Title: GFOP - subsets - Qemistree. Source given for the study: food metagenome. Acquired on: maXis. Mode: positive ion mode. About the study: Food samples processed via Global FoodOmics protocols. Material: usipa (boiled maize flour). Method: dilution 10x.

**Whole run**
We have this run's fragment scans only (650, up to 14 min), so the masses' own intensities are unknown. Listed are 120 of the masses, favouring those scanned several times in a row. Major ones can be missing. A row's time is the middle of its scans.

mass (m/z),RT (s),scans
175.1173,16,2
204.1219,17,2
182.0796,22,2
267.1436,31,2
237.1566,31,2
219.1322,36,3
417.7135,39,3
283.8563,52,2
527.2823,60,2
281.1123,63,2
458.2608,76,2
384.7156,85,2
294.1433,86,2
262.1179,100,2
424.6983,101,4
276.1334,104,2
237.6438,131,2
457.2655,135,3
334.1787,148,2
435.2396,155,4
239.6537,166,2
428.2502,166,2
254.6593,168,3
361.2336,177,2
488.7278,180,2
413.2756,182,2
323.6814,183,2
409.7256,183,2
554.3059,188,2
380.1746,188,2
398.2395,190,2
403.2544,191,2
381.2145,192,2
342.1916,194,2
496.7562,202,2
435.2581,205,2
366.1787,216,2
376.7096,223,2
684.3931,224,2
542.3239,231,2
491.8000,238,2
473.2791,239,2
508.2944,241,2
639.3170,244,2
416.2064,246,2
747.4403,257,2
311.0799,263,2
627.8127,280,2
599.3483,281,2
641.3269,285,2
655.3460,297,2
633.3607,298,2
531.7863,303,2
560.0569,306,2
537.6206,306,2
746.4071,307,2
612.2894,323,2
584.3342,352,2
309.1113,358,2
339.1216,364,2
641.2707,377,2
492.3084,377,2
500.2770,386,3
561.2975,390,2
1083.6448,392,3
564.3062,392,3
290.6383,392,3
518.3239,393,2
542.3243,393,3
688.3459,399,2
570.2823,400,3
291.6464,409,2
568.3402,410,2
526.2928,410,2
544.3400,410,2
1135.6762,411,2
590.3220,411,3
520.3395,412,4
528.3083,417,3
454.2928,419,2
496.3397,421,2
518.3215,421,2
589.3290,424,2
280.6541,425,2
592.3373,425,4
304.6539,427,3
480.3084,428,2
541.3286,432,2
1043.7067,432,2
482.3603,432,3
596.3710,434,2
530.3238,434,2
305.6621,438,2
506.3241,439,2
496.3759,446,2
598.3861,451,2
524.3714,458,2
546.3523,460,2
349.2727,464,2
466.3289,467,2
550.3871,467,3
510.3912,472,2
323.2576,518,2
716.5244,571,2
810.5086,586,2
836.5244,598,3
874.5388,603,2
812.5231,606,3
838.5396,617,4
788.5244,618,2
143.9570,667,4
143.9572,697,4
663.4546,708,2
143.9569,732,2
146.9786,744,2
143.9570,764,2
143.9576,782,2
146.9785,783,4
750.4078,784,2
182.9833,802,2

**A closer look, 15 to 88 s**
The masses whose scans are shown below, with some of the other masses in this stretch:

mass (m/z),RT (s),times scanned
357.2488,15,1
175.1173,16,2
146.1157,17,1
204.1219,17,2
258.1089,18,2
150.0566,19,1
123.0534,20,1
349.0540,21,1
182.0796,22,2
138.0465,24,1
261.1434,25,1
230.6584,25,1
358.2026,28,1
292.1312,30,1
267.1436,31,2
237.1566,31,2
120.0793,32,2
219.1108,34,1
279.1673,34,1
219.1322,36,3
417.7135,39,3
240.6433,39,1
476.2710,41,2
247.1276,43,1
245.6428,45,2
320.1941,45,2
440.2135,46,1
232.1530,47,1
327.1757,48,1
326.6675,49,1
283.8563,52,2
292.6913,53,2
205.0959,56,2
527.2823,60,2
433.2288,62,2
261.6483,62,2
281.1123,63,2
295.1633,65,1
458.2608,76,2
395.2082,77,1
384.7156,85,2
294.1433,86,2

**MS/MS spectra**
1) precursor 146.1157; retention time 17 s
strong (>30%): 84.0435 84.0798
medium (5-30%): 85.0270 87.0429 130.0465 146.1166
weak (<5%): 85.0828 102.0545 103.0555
Low-mass fragments fit 87.0429 C4H7O2+, 84.0798 C5H10N+. Possible markers: 84.0798 (lysine or pipecolate immonium). No confident formula. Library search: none.

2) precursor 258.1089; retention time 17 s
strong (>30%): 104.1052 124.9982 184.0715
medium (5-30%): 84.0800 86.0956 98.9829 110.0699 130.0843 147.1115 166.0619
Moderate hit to Glycero-3-phosphocholine, C[N+](C)(C)CCOP(=O)([O-])OCC(O)CO; C8H20NO6P as [M+H]+. The formula is firmer than the structure. Alternative with the same formula: LPE O-3:0 (CCCOCC(O)COP(=O)(O)OCCN). Compound class: Lipids and lipid-like molecules / Glycerophospholipids.
Peak assignments:
m/z 86.0956 C5H12N+
m/z 98.9829 H4O4P+
m/z 104.1052 C5H14NO+
m/z 124.9982 C2H6O4P+
m/z 166.0619 C5H13NO3P+ loss of C3H8O3
m/z 184.0715 C5H15NO4P+ loss of C3H6O2

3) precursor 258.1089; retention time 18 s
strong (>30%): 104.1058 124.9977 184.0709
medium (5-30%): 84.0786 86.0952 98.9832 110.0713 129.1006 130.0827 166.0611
Formula C8H20NO6P, ion [M+H]+. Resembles Glycero-3-phosphocholine (O=P([O-])(OCC[N+](C)(C)C)OCC(O)CO) but not peak for peak; possibly an isomer. Compound class: Glycerophospholipids.
Peak assignments:
m/z 86.0952 C5H12N+
m/z 98.9832 H4O4P+
m/z 104.1058 C5H14NO+
m/z 124.9977 C2H6O4P+
m/z 166.0611 C5H13NO3P+ loss of C3H8O3
m/z 184.0709 C5H15NO4P+ loss of C3H6O2

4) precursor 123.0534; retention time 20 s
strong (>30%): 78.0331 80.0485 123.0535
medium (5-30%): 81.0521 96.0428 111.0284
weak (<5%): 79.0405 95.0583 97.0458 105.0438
Mass differences fit HCN to 96.0428. Low-mass fragments fit 80.0485 C5H6N+, 78.0331 C5H4N+. No confident formula. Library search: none.

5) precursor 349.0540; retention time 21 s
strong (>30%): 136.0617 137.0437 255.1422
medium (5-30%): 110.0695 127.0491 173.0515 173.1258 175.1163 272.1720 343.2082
C10H14N4O8P+; most likely C10H13N4O8P as [M+H]+. No structure assigned.

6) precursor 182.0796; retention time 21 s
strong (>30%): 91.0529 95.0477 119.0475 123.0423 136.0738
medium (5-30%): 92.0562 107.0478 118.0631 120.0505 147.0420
Level 2: Tyrosine | C9H11NO3 | [M+H]+ | c1cc(CC(N)C(=O)O)ccc1O A positional isomer or stereoisomer could give the same spectrum. Belongs to Carboxylic acids and derivatives.
Peak assignments:
m/z 91.0529 C7H7+ benzyl/tropylium
m/z 95.0477 C6H7O+ from *c1ccc(O)cc1
m/z 107.0478 C7H7O+ hydroxybenzyl
m/z 118.0631 C8H8N+ loss of CH2O2 + H2O
m/z 119.0475 C8H7O+ loss of CH5NO2
m/z 123.0423 C7H7O2+ loss of C2H5NO
m/z 136.0738 C8H10NO+ tyrosine immonium
m/z 147.0420 C9H7O2+ loss of H2O + NH3

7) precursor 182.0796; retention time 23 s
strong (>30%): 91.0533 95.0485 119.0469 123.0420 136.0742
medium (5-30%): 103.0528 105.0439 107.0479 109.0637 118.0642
Level 2: Tyrosine | C9H11NO3 | [M+H]+ | NC(Cc1ccc(O)cc1)C(=O)O. Compound class: Organic acids and derivatives > Carboxylic acids and derivatives.
Peak assignments:
m/z 91.0533 C7H7+ benzyl/tropylium
m/z 95.0485 C6H7O+ from *c1ccc(O)cc1
m/z 103.0528 C8H7+ loss of CH5NO3
m/z 107.0479 C7H7O+ hydroxybenzyl
m/z 109.0637 C7H9O+ from *Cc1ccc(O)cc1
m/z 118.0642 C8H8N+ loss of CH2O2 + H2O
m/z 119.0469 C8H7O+ loss of CH5NO2
m/z 123.0420 C7H7O2+ loss of C2H5NO
m/z 136.0742 C8H10NO+ tyrosine immonium

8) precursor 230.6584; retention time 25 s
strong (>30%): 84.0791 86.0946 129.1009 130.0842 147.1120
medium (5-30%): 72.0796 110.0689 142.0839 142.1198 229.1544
No confident formula. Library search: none.

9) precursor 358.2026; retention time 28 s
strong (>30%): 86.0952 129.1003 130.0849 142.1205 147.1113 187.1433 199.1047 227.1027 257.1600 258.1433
Low-mass fragments fit 147.1113 C6H15N2O2+, 86.0952 C5H12N+. Possible markers: 86.0952 (leucine or isoleucine immonium). No confident formula. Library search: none.

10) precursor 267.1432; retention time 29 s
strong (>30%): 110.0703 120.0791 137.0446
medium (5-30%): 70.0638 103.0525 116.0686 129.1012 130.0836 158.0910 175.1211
Low-mass fragments fit 120.0791 C8H10N+, 116.0686 C5H10NO2+, 103.0525 C8H7+, 70.0638 C4H8N+. Possible markers: 120.0791 (phenylalanine immonium). No confident formula. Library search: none.

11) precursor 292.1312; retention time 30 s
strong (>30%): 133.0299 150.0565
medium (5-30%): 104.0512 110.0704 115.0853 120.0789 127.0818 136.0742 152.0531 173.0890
Ion formula probably C11H22N3O4S+. Likely class: Carboxylic acids and derivatives.
Possible structures for C11H21N3O4S [M+H]+ (probability):
Ala-Ala-Met, CSCCC(NC(=O)C(C)NC(=O)C(C)N)C(=O)O 15%
none of these 85%
Peak assignments:
m/z 104.0512 C4H10NS+
m/z 110.0704 C5H8N3+
m/z 115.0853 C5H11N2O+
m/z 120.0789 C8H10N+
m/z 133.0299 C5H9O2S+
m/z 136.0742 C8H10NO+
m/z 150.0565 C5H12NO2S+

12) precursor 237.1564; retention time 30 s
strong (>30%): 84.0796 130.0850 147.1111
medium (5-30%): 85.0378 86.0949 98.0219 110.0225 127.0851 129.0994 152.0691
Low-mass fragments fit 147.1111 C6H15N2O2+, 86.0949 C5H12N+, 85.0378 C3H5N2O+, 84.0796 C5H10N+. Possible markers: 86.0949 (leucine or isoleucine immonium), 84.0796 (lysine or pipecolate immonium). No confident formula. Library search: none.

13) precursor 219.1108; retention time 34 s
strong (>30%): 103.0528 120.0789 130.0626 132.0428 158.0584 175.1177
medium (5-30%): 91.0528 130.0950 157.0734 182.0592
Low-mass fragments fit 120.0789 C8H10N+, 103.0528 C8H7+, 91.0528 C7H7+. Possible markers: 120.0789 (phenylalanine immonium), 91.0528 (benzyl or tropylium). No confident formula. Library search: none.

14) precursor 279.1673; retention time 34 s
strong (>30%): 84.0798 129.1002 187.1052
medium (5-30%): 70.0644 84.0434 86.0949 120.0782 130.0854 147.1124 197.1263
Low-mass fragments fit 130.0854 C6H12NO2+, 86.0949 C5H12N+, 84.0798 C5H10N+, 84.0434 C4H6NO+, 70.0644 C4H8N+. Possible markers: 86.0949 (leucine or isoleucine immonium), 84.0798 (lysine or pipecolate immonium), 70.0644 (proline immonium). No confident formula. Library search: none.

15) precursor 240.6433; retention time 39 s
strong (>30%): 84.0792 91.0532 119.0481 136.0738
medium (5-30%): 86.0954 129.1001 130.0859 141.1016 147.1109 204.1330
No confident formula. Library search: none.

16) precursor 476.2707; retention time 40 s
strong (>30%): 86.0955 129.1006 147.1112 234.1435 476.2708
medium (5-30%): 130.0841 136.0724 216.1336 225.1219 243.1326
Low-mass fragments fit 147.1112 C6H15N2O2+, 86.0955 C5H12N+. Possible markers: 86.0955 (leucine or isoleucine immonium). Tentative formulas, best first: C20H38N5O8+ 0.19. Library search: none.

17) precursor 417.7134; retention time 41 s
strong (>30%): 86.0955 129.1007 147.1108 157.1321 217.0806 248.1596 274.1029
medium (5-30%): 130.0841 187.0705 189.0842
Low-mass fragments fit 147.1108 C6H15N2O2+, 86.0955 C5H12N+. Possible markers: 86.0955 (leucine or isoleucine immonium). No confident formula. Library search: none.

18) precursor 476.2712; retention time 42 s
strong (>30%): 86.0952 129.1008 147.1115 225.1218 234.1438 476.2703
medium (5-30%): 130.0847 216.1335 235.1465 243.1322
C20H38N5O8+; most likely C20H37N5O8 as [M+H]+. No structure assigned. Likely class: Polypeptides.
Peak assignments:
m/z 86.0952 C5H12N+
m/z 129.1008 C6H13N2O+
m/z 130.0847 C6H12NO2+
m/z 147.1115 C6H15N2O2+
m/z 225.1218 C11H17N2O3+
m/z 243.1322 C11H19N2O4+
m/z 476.2703 C20H38N5O8+ precursor

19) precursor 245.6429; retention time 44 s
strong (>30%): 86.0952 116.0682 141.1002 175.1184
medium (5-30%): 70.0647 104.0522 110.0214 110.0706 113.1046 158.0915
No confident formula. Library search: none.

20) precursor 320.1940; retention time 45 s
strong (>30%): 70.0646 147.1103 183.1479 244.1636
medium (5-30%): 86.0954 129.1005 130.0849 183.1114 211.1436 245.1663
Low-mass fragments fit 147.1103 C6H15N2O2+, 86.0954 C5H12N+, 70.0646 C4H8N+. Possible markers: 86.0954 (leucine or isoleucine immonium), 70.0646 (proline immonium). No confident formula. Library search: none.

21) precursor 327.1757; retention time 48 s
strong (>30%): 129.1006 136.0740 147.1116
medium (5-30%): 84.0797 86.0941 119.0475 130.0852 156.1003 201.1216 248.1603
Mass differences fit C6H12O6 to 147.1116. Low-mass fragments fit 84.0797 C5H10N+. Possible markers: 84.0797 (lysine or pipecolate immonium). No confident formula. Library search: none.

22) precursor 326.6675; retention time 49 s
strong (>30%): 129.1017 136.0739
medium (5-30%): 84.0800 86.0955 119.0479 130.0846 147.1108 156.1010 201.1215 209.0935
Low-mass fragments fit 86.0955 C5H12N+, 84.0800 C5H10N+. Possible markers: 84.0800 (lysine or pipecolate immonium). No confident formula. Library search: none.

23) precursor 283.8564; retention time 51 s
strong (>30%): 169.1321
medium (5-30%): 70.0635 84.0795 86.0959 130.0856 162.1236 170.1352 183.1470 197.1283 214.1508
Low-mass fragments fit 70.0635 C4H8N+. No confident formula. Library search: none.

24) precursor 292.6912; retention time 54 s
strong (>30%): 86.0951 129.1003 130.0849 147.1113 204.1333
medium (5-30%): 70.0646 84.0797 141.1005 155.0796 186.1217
Low-mass fragments fit 86.0951 C5H12N+, 84.0797 C5H10N+, 70.0646 C4H8N+. Possible markers: 86.0951 (leucine or isoleucine immonium), 84.0797 (lysine or pipecolate immonium), 70.0646 (proline immonium). No confident formula. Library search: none.

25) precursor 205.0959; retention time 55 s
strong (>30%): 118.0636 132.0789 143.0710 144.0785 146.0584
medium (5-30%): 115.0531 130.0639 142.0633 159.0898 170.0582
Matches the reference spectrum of Tryptophan. Formula C11H12N2O2, ion [M+H]+, structure NC(Cc1c[nH]c2ccccc12)C(=O)O. Isomers are not excluded. Belongs to Organoheterocyclic compounds / Indoles and derivatives.
Peak assignments:
m/z 115.0531 C9H7+ loss of C2H6N2O2
m/z 118.0636 C8H8N+ from *c1c[nH]c2ccccc12
m/z 130.0639 C9H8N+ indolylmethyl (quinolinium)
m/z 132.0789 C9H10N+ from *Cc1c[nH]c2ccccc12
m/z 142.0633 C10H8N+ loss of CH5NO2
m/z 143.0710 C10H9N+•
m/z 144.0785 C10H10N+ loss of CH3NO2
m/z 146.0584 C9H8NO+ loss of C2H5NO
m/z 159.0898 C10H11N2+ tryptophan immonium
m/z 170.0582 C11H8NO+ loss of H2O + NH3

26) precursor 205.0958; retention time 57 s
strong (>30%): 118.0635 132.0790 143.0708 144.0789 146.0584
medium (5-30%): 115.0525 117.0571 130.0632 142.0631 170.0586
C11H12N2O2, seen as [M+H]+. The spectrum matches Tryptophan, [nH]1cc(CC(N)C(=O)O)c2ccccc12 (MSI level 2). Class: Indoles and derivatives.
Peak assignments:
m/z 115.0525 C9H7+ loss of C2H6N2O2
m/z 117.0571 C8H7N+•
m/z 118.0635 C8H8N+ from *c1c[nH]c2ccccc12
m/z 130.0632 C9H8N+ indolylmethyl (quinolinium)
m/z 132.0790 C9H10N+ from *Cc1c[nH]c2ccccc12
m/z 142.0631 C10H8N+ loss of CH5NO2
m/z 143.0708 C10H9N+•
m/z 144.0789 C10H10N+ loss of CH3NO2
m/z 146.0584 C9H8NO+ loss of C2H5NO
m/z 170.0586 C11H8NO+ loss of H2O + NH3

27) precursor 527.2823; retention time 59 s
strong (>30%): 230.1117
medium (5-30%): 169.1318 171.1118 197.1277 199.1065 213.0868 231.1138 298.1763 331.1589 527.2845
C23H39N6O8+; most likely C23H38N6O8 as [M+H]+. No structure assigned. Likely class: Peptidomimetics.
Possible structures for C23H38N6O8 [M+H]+ (probability):
CC(C)C(N)C(=O)N1CCCC1C(=O)NC(C(=O)N1CCCC1C(=O)NC(CC(N)=O)C(=O)O)C(C)O (in silico) 20%
none of these 80%
Peak assignments:
m/z 169.1318 C9H17N2O+
m/z 171.1118 C8H15N2O2+
m/z 197.1277 C10H17N2O2+
m/z 199.1065 C9H15N2O3+
m/z 213.0868 C10H9N6+
m/z 230.1117 C9H16N3O4+
m/z 298.1763 C19H24NO2+
m/z 331.1589 C13H23N4O6+

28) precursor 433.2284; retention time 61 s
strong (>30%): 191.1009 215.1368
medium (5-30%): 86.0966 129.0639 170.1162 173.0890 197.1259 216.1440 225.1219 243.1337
C18H33N4O8+; most likely C18H32N4O8 as [M+H]+. No structure assigned. Likely class: Polypeptides.
Peak assignments:
m/z 86.0966 C5H12N+
m/z 129.0639 C5H9N2O2+
m/z 170.1162 C9H16NO2+
m/z 191.1009 C7H15N2O4+
m/z 197.1259 C10H17N2O2+
m/z 215.1368 C10H19N2O3+
m/z 225.1219 C11H17N2O3+

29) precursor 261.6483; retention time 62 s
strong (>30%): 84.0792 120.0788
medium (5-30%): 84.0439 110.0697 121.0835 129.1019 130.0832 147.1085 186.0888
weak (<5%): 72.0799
No confident formula. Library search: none.

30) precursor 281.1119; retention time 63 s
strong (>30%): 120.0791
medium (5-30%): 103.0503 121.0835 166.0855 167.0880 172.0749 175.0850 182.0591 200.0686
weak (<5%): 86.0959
C13H16N2O5, [M+H]+: Asp-Phe or an isomer (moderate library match). NC(CC(=O)O)C(O)=NC(Cc1ccccc1)C(=O)O. (Carboxylic acids and derivatives).
Peak assignments:
m/z 120.0791 C8H10N+
m/z 166.0855 C9H12NO2+
m/z 172.0749 C11H10NO+
m/z 175.0850 C10H11N2O+
m/z 182.0591 C12H8NO+
m/z 200.0686 C12H10NO2+

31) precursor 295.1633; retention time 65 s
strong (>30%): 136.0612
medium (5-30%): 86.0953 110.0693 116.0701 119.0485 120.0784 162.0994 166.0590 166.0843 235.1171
[M+H]+ of C15H22N2O4; a weak lead is H-Leu-Tyr-OH, CC(C)CC(N)C(=O)NC(Cc1ccc(O)cc1)C(=O)O or something close to it. Likely class: Carboxylic acids and derivatives.
Possible structures for C15H22N2O4 [M+H]+ (probability):
H-Leu-Tyr-OH, CC(C)CC(N)C(=O)NC(Cc1ccc(O)cc1)C(=O)O 10%
Ile-Tyr, CCC(C)C(N)C(=O)NC(Cc1ccc(O)cc1)C(=O)O 4%
none of these 86%
Peak assignments:
m/z 86.0953 C5H12N+
m/z 116.0701 C5H10NO2+
m/z 119.0485 C8H7O+
m/z 136.0612 C7H8N2O+•
m/z 166.0843 C9H12NO2+
m/z 235.1171 C13H17NO3+•

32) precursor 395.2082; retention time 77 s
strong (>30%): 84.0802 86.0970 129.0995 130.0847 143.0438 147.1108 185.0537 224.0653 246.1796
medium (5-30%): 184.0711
Low-mass fragments fit 147.1108 C6H15N2O2+, 84.0802 C5H10N+. Possible markers: 84.0802 (lysine or pipecolate immonium). No confident formula. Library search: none.

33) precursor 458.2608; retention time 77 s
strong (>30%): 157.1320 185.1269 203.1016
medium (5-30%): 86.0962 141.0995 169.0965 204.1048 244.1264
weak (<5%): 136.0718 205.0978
The ion is C20H36N5O7+. Likely class: Polypeptides.
Peak assignments:
m/z 86.0962 C5H12N+
m/z 157.1320 C8H17N2O+
m/z 169.0965 C8H13N2O2+
m/z 185.1269 C9H17N2O2+
m/z 203.1016 C8H15N2O4+
m/z 205.0978 C16H13+
m/z 244.1264 C10H18N3O4+

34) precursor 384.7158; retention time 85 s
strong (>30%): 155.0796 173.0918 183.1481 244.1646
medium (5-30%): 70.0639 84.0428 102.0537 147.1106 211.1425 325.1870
Low-mass fragments fit 147.1106 C6H15N2O2+, 102.0537 C4H8NO2+, 84.0428 C4H6NO+, 70.0639 C4H8N+. Possible markers: 84.0428 (glutamate or glutamine fragment), 70.0639 (proline immonium). No confident formula. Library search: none.

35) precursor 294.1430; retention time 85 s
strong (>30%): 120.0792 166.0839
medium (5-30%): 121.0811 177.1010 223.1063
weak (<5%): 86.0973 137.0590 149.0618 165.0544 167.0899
[M+H]+ of C14H19N3O4; probably Ala-Gly-Phe, CC(N)C(=O)NCC(=O)NC(Cc1ccccc1)C(=O)O or a near isomer. Likely class: Polypeptides.
Peak assignments:
m/z 120.0792 C8H10N+
m/z 137.0590 C8H9O2+
m/z 166.0839 C9H12NO2+
m/z 177.1010 C10H13N2O+
m/z 223.1063 C11H15N2O3+ loss of C3H5NO

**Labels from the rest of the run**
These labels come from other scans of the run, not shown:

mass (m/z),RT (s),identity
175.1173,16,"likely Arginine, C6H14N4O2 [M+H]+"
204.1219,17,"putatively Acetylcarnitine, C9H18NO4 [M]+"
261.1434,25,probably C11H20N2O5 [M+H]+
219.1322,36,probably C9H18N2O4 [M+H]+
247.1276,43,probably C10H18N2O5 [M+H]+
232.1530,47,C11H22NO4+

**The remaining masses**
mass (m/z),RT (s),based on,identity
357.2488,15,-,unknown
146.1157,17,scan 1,unknown
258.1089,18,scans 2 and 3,"tentatively Glycero-3-phosphocholine or an isomer, C8H20NO6P [M+H]+"
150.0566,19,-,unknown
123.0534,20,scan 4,unknown
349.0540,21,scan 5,probably C10H13N4O8P [M+H]+
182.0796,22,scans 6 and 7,"putatively Tyrosine, C9H11NO3 [M+H]+"
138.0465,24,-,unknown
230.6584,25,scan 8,unknown
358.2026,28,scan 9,unknown
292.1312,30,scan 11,tentatively C11H22N3O4S+
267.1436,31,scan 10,unknown
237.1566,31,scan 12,unknown
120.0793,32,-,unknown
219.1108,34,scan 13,unknown
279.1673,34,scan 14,unknown
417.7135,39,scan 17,unknown
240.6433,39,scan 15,unknown
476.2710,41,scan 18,probably C20H37N5O8 [M+H]+
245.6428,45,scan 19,unknown
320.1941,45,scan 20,unknown
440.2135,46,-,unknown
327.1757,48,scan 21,unknown
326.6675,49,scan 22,unknown
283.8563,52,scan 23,unknown
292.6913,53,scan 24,unknown
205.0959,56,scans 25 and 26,"putatively Tryptophan, C11H12N2O2 [M+H]+"
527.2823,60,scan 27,probably C23H38N6O8 [M+H]+
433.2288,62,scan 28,probably C18H32N4O8 [M+H]+
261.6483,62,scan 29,unknown
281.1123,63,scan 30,"tentatively Asp-Phe or an isomer, C13H16N2O5 [M+H]+"
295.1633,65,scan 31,"tentatively H-Leu-Tyr-OH or an isomer, C15H22N2O4 [M+H]+"
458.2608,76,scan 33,C20H36N5O7+
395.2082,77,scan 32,unknown
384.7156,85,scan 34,unknown
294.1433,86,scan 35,"likely Ala-Gly-Phe or an isomer, C14H19N3O4 [M+H]+"